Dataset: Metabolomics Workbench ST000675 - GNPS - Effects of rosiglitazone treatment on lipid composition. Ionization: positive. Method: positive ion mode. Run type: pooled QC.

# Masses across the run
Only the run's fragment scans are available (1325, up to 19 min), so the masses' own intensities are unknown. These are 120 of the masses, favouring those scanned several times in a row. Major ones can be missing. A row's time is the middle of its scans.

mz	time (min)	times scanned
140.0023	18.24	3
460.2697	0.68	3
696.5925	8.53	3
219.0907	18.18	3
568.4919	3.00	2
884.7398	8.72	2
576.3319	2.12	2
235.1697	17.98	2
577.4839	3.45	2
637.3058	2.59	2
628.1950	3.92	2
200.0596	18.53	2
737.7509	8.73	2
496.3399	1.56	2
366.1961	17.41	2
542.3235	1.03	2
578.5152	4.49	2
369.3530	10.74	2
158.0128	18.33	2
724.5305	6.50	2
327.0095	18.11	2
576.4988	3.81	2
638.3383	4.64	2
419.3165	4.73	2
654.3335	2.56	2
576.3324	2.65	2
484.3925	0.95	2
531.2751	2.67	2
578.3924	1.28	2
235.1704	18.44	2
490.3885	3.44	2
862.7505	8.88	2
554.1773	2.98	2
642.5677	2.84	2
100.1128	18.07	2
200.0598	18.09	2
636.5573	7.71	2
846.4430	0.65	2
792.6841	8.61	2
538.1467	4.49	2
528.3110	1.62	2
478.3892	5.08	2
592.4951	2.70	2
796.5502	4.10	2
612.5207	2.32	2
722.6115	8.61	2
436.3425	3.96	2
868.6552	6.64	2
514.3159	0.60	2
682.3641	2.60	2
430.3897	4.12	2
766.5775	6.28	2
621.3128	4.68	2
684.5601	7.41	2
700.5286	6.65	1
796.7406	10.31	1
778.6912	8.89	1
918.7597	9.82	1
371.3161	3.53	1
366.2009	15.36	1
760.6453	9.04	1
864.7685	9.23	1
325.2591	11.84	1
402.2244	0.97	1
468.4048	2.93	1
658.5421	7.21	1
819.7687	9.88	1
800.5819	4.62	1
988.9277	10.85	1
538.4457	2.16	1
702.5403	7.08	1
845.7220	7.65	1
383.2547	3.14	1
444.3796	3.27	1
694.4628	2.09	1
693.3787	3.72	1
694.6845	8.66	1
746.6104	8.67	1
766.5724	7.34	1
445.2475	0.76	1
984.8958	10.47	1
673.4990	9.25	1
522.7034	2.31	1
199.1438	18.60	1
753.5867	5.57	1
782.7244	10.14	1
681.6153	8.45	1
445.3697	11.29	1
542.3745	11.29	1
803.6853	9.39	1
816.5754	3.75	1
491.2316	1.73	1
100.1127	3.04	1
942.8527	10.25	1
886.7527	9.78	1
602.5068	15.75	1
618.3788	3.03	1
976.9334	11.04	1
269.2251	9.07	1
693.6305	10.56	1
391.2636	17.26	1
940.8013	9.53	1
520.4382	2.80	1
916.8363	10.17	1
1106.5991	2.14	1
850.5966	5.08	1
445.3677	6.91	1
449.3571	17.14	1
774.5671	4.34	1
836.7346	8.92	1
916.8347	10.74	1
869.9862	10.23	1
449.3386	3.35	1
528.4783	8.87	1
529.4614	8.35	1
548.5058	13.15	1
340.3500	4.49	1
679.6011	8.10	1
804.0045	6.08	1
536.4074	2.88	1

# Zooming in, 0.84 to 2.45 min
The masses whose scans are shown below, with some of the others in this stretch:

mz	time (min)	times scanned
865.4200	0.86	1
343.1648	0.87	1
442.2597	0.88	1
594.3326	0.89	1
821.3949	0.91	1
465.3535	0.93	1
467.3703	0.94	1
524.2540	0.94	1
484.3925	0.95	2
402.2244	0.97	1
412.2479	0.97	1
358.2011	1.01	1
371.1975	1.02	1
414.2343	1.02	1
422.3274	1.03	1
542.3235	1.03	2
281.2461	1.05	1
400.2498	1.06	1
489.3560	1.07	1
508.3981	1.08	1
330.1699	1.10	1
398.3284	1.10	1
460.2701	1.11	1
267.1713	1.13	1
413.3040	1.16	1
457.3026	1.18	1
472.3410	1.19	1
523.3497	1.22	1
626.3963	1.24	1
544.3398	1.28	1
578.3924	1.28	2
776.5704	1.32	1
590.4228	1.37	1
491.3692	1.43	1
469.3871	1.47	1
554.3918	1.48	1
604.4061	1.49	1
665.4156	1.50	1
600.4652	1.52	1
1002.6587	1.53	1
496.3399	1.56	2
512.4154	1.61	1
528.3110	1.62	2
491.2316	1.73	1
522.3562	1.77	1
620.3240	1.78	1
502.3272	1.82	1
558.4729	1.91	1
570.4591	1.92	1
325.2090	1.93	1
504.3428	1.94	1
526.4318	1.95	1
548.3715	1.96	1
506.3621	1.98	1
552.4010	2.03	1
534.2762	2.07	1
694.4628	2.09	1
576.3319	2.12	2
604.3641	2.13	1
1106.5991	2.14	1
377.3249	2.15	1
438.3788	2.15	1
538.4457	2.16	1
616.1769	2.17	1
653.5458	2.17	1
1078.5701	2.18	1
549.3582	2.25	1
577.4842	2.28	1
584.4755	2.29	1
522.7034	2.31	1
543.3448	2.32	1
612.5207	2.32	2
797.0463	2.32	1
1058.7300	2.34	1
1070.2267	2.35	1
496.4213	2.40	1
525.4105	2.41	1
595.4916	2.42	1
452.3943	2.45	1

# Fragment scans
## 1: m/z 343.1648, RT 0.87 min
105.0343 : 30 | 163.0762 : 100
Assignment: Tentative composition C19H23N2O4+. A better scan would help confirm this. (p = 0.71).
Fragment ions:
- m/z 105.0343 C7H5O+
- m/z 163.0762 C10H11O2+

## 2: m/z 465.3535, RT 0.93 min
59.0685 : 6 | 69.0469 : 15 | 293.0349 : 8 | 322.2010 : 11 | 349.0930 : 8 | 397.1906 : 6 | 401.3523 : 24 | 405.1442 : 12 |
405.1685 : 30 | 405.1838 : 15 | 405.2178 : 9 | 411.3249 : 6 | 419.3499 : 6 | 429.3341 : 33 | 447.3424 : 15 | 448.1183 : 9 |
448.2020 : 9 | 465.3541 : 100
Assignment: Losses from the precursor: H2O to 447.3424, 2 H2O to 429.3341, CH2O2 to 419.3499. No confident formula. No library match.

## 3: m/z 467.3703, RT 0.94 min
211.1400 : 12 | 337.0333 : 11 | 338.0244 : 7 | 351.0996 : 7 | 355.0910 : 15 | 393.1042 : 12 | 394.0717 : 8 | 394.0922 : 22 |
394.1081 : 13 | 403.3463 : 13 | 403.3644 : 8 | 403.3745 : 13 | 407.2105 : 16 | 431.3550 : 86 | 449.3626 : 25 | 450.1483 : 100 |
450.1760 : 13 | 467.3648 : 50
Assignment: No confident formula. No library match.

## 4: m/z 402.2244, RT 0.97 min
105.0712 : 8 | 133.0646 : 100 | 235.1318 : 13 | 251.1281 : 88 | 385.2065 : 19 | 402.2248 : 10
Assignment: Small ions: 105.0712 C8H9+. Candidate ion formulas, none certain: C18H32N3O7+ 0.15. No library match.

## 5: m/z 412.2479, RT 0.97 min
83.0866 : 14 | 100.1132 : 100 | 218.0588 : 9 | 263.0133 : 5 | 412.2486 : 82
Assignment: Small ions: 100.1132 C6H14N+, 83.0866 C6H11+. Candidate ion formulas, none certain: C25H34NO4+ 0.20. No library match.

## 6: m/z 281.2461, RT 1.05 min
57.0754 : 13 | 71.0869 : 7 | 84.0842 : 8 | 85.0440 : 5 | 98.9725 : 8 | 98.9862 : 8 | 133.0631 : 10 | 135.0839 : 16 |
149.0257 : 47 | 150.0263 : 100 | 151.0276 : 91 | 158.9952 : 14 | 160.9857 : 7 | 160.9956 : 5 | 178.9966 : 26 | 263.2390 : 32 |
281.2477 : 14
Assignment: Tentative composition C18H33O2+. A better scan would help confirm this. Some main peaks are unassigned, so the spectrum may be mixed.

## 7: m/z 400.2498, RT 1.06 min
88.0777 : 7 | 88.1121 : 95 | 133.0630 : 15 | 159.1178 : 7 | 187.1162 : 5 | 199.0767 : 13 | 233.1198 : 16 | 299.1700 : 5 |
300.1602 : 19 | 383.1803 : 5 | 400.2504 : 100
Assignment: Small ions: 159.1178 C12H15+, 88.1121 C5H14N+. No confident formula. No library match.

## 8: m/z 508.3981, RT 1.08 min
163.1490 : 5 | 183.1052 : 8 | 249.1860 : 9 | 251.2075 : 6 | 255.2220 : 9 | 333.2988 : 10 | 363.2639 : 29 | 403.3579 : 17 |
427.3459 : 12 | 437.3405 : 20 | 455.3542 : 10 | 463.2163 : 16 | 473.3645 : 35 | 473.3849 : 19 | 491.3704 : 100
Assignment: Tentative composition C30H54NO5+. A better scan would help confirm this.

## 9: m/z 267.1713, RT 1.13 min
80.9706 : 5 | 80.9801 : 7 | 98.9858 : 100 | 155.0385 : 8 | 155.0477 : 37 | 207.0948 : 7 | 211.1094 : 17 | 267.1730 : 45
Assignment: Tentative composition C12H28O4P+. A better scan would help confirm this.

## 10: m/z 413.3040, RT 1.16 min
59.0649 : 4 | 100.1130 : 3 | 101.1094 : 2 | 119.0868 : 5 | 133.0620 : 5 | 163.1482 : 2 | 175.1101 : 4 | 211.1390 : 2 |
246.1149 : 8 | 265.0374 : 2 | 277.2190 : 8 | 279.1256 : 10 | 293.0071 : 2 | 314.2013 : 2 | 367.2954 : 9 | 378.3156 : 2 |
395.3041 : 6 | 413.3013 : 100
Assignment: Small ions: 119.0868 C9H11+, 100.1130 C6H14N+. No confident formula. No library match.

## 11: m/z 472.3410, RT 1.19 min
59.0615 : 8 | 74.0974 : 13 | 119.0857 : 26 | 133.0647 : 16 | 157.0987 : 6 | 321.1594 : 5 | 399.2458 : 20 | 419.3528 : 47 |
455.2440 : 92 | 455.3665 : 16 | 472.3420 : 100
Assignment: Small ions: 119.0857 C9H11+, 74.0974 C4H12N+, 59.0615 C2H7N2+. No confident formula. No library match.

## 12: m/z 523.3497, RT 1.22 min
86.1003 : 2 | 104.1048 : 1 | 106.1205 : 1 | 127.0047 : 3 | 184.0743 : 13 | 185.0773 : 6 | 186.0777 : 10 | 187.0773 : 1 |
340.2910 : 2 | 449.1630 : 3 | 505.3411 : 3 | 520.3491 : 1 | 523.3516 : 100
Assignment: Losses from the precursor: H2O to 505.3411. No confident formula. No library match. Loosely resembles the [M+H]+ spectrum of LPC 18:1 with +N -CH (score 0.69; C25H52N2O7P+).

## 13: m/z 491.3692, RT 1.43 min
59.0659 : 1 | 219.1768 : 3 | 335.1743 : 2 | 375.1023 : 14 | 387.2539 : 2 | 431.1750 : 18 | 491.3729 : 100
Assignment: Tentative composition C28H52NaO5+. This ion alone may not settle the call.

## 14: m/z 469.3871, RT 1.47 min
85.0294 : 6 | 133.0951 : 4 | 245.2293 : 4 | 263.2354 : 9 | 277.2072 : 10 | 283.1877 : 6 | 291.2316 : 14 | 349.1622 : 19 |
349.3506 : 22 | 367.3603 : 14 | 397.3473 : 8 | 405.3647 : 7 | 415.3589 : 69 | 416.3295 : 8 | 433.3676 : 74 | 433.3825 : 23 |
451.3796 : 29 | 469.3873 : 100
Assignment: Losses from the precursor: 2 H2O to 433.3676. Candidate ion formulas, none certain: C28H53O5+ 0.75. Top candidate: [M+H]+ of C28H52O5. If C28H53O5+: fragment formulas: 451.3796 C28H51O4+, 433.3676 C28H49O3+, 415.3589 C28H47O2+, 397.3473 C28H45O+, 367.3603 C24H47O2+, 85.0294 C4H5O2+. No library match.

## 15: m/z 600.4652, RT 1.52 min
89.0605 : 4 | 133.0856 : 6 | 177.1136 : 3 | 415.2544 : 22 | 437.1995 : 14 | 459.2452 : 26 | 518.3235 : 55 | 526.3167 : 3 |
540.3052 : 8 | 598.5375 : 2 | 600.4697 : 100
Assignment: Composition C30H66NO10+; not identified further.

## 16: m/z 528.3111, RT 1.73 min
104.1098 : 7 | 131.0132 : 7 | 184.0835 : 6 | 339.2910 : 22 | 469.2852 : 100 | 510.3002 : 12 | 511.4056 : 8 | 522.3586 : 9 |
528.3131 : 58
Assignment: Losses from the precursor: H2O to 510.3002. Candidate ion formulas, none certain: C26H46N3O6S+ 0.31. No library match.

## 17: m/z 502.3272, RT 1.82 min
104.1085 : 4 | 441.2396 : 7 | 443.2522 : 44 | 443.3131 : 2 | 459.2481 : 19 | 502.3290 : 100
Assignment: Probably LPC O-16:1, C24H50NO6P, as [M+Na]+. (p = 0.83).
Fragment ions:
- m/z 104.1085 C5H14NO+
- m/z 443.2522 C21H41NaO6P+ loss of C3H9N
- m/z 502.3290 precursor

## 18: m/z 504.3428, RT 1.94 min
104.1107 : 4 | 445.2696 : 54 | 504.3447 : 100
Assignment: Tentative composition C24H52NNaO6P+. The call may need more than this one scan. (p = 0.62).
Fragment ions:
- m/z 445.2696 C21H43NaO6P+ loss of C3H9N
- m/z 504.3447 precursor

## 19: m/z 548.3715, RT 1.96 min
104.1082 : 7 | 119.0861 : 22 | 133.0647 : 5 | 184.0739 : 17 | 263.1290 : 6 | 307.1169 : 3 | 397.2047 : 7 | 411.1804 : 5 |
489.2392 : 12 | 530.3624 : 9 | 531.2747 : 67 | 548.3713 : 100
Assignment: Composition C28H55NO7P+; not identified further.

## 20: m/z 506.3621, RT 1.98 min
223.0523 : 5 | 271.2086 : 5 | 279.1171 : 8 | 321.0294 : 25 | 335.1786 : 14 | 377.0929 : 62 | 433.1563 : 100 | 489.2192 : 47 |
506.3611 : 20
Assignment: Tentative composition C26H53NO6P+. Some main peaks are unassigned, so the spectrum may be mixed.

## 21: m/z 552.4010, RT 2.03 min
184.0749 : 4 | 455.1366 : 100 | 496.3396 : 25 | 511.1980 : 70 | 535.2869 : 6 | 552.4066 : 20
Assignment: Tentative composition C28H59NO7P+. Some main peaks are unassigned, so the spectrum may be mixed.

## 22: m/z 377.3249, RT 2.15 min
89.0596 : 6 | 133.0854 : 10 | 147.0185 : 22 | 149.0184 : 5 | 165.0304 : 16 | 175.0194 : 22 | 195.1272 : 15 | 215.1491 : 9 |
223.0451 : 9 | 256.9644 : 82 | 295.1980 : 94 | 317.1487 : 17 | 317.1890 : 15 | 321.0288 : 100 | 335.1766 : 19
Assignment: Tentative composition C21H45O5+.

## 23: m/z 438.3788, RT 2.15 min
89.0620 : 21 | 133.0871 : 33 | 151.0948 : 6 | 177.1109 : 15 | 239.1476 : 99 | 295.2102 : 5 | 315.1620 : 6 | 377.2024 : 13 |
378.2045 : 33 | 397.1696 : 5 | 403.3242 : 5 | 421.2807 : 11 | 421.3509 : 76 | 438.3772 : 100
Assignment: Composition C23H52NO6+; not identified further. A better scan would help confirm this.

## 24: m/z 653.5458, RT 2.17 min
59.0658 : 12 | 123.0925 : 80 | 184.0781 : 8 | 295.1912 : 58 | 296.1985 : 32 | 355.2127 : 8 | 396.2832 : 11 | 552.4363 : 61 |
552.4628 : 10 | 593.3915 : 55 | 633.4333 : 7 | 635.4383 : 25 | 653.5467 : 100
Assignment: Tentative composition C38H73N2O6+. This ion alone may not settle the call. (p = 0.72).
Fragment ions:
- m/z 123.0925 C7H11N2+
- m/z 295.1912 C17H27O4+
- m/z 296.1985 C17H28O4+•
- m/z 355.2127 C19H31O6+
- m/z 552.4628 C33H62NO5+
- m/z 653.5467 precursor

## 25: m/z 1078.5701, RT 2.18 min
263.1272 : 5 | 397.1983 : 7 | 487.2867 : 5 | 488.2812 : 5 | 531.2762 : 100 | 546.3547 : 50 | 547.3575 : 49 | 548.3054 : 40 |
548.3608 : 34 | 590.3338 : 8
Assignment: Tentative composition C66H80NO12+. This ion alone may not settle the call. Some main peaks are unassigned, so the spectrum may be mixed.

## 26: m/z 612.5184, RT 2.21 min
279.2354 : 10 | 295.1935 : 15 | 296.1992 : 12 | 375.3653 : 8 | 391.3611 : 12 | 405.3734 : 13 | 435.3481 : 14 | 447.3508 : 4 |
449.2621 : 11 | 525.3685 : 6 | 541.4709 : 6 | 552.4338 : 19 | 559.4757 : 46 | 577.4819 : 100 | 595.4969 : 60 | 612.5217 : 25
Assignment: Ion C36H70NO6+, likely [M+NH4]+ of C36H66O6; structure open. (p = 0.84).
Fragment ions:
- m/z 296.1992 C17H28O4+•
- m/z 375.3653 C26H47O+
- m/z 391.3611 C26H47O2+
- m/z 405.3734 C27H49O2+
- m/z 559.4757 C36H63O4+ loss of 2 H2O + NH3
- m/z 577.4819 C36H65O5+ loss of H2O + NH3
- m/z 595.4969 C36H67O6+ loss of NH3
- m/z 612.5217 precursor

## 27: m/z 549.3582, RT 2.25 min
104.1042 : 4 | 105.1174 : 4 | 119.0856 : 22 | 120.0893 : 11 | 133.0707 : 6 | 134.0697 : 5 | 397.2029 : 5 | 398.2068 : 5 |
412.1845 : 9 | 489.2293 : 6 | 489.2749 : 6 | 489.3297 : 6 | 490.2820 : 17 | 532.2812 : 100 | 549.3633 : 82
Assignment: Losses from the precursor: C3H9N to 490.2820. Small ions: 119.0856 C9H11+. No confident formula. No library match.

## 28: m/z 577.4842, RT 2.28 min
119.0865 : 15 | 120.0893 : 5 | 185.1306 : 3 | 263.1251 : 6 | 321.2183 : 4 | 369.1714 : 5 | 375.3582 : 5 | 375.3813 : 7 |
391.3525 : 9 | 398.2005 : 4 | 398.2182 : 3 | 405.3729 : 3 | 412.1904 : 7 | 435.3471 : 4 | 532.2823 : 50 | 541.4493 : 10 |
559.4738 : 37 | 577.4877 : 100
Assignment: Elutes with scan 26, and the two masses fit one molecule, C36H66O6, as [M+NH4]+ there and [M+H-H2O]+ here. From this scan alone: Losses from the precursor: H2O to 559.4738. Small ions: 119.0865 C9H11+. No confident formula. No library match.

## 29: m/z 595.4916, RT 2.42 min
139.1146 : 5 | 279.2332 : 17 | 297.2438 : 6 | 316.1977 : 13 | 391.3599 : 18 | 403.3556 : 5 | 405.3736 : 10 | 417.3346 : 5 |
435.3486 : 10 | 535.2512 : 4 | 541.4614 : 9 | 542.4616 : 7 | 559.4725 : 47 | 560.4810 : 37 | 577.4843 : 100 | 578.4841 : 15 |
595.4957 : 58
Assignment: Ion C36H67O6+, likely [M+H]+ of C36H66O6; structure open. (p = 0.86).
Fragment ions:
- m/z 279.2332 C18H31O2+
- m/z 297.2438 C18H33O3+
- m/z 391.3599 C26H47O2+
- m/z 405.3736 C27H49O2+
- m/z 435.3486 C27H47O4+
- m/z 541.4614 C36H61O3+ loss of 3 H2O
- m/z 559.4725 C36H63O4+ loss of 2 H2O
- m/z 560.4810 C36H64O4+•
- m/z 577.4843 C36H65O5+ loss of H2O
- m/z 595.4957 precursor

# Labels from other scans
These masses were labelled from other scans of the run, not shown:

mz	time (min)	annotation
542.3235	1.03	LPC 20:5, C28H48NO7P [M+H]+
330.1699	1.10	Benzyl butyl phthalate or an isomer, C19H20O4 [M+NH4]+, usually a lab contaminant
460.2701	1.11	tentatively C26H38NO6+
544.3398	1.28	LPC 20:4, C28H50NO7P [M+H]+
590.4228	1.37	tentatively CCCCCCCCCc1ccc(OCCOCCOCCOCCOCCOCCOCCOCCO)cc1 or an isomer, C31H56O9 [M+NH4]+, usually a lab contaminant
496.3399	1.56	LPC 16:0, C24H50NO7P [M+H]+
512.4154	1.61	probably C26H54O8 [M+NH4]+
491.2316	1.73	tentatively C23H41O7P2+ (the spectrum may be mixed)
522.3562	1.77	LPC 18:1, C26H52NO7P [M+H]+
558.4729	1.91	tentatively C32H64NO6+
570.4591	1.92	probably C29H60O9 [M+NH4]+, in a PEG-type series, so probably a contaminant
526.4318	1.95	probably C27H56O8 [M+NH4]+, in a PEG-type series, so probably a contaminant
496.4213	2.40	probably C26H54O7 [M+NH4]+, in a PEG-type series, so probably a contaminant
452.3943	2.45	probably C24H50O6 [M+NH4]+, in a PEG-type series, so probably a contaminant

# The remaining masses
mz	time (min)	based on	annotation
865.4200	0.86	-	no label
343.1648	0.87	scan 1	tentatively C19H23N2O4+
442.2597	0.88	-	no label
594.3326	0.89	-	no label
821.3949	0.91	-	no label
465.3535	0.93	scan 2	no label
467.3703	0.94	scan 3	no label
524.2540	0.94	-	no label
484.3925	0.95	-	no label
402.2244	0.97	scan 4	no label
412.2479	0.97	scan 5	no label
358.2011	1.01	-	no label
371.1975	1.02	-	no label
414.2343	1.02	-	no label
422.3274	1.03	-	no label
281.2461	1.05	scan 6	tentatively C18H33O2+ (the spectrum may be mixed)
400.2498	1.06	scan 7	no label
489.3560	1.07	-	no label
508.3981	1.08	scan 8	tentatively C30H54NO5+
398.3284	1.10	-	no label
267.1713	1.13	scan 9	tentatively C12H28O4P+
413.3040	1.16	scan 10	no label
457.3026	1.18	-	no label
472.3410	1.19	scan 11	no label
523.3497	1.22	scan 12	no label
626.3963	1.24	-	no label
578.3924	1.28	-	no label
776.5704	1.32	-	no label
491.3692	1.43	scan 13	tentatively C28H52NaO5+
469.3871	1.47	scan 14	no label
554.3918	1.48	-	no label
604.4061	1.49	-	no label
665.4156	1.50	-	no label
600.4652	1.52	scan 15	probably C30H66NO10+
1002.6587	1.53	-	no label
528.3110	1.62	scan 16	no label
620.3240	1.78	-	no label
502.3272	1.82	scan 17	likely LPC O-16:1, C24H50NO6P [M+Na]+
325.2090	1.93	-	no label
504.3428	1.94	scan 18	tentatively C24H52NNaO6P+
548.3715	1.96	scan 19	probably C28H55NO7P+
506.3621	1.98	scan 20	tentatively C26H53NO6P+ (the spectrum may be mixed)
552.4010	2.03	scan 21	tentatively C28H59NO7P+ (the spectrum may be mixed)
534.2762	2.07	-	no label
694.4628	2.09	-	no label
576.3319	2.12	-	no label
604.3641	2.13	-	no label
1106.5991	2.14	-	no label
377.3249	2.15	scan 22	tentatively C21H45O5+
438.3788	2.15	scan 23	probably C23H52NO6+, in a PEG-type series, so probably a contaminant
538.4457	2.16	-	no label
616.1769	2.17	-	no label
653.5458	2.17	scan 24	tentatively C38H73N2O6+
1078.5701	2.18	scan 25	tentatively C66H80NO12+ (the spectrum may be mixed)
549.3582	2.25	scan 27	no label
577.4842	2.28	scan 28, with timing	probably [M+H-H2O]+ of the molecule that gives 612.5207 (C36H66O6)
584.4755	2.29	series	likely an ethoxylated polymer, in a series with steps of C2H4O
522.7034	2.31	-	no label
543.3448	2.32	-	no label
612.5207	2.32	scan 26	probably C36H66O6 [M+NH4]+
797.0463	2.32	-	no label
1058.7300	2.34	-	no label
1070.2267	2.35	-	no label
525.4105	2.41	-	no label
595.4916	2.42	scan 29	probably C36H66O6 [M+H]+

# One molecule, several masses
- At 2.32 min, 2 masses probably come from one molecule, C36H66O6: 612.5207 [M+NH4]+ and 577.4842 [M+H-H2O]+.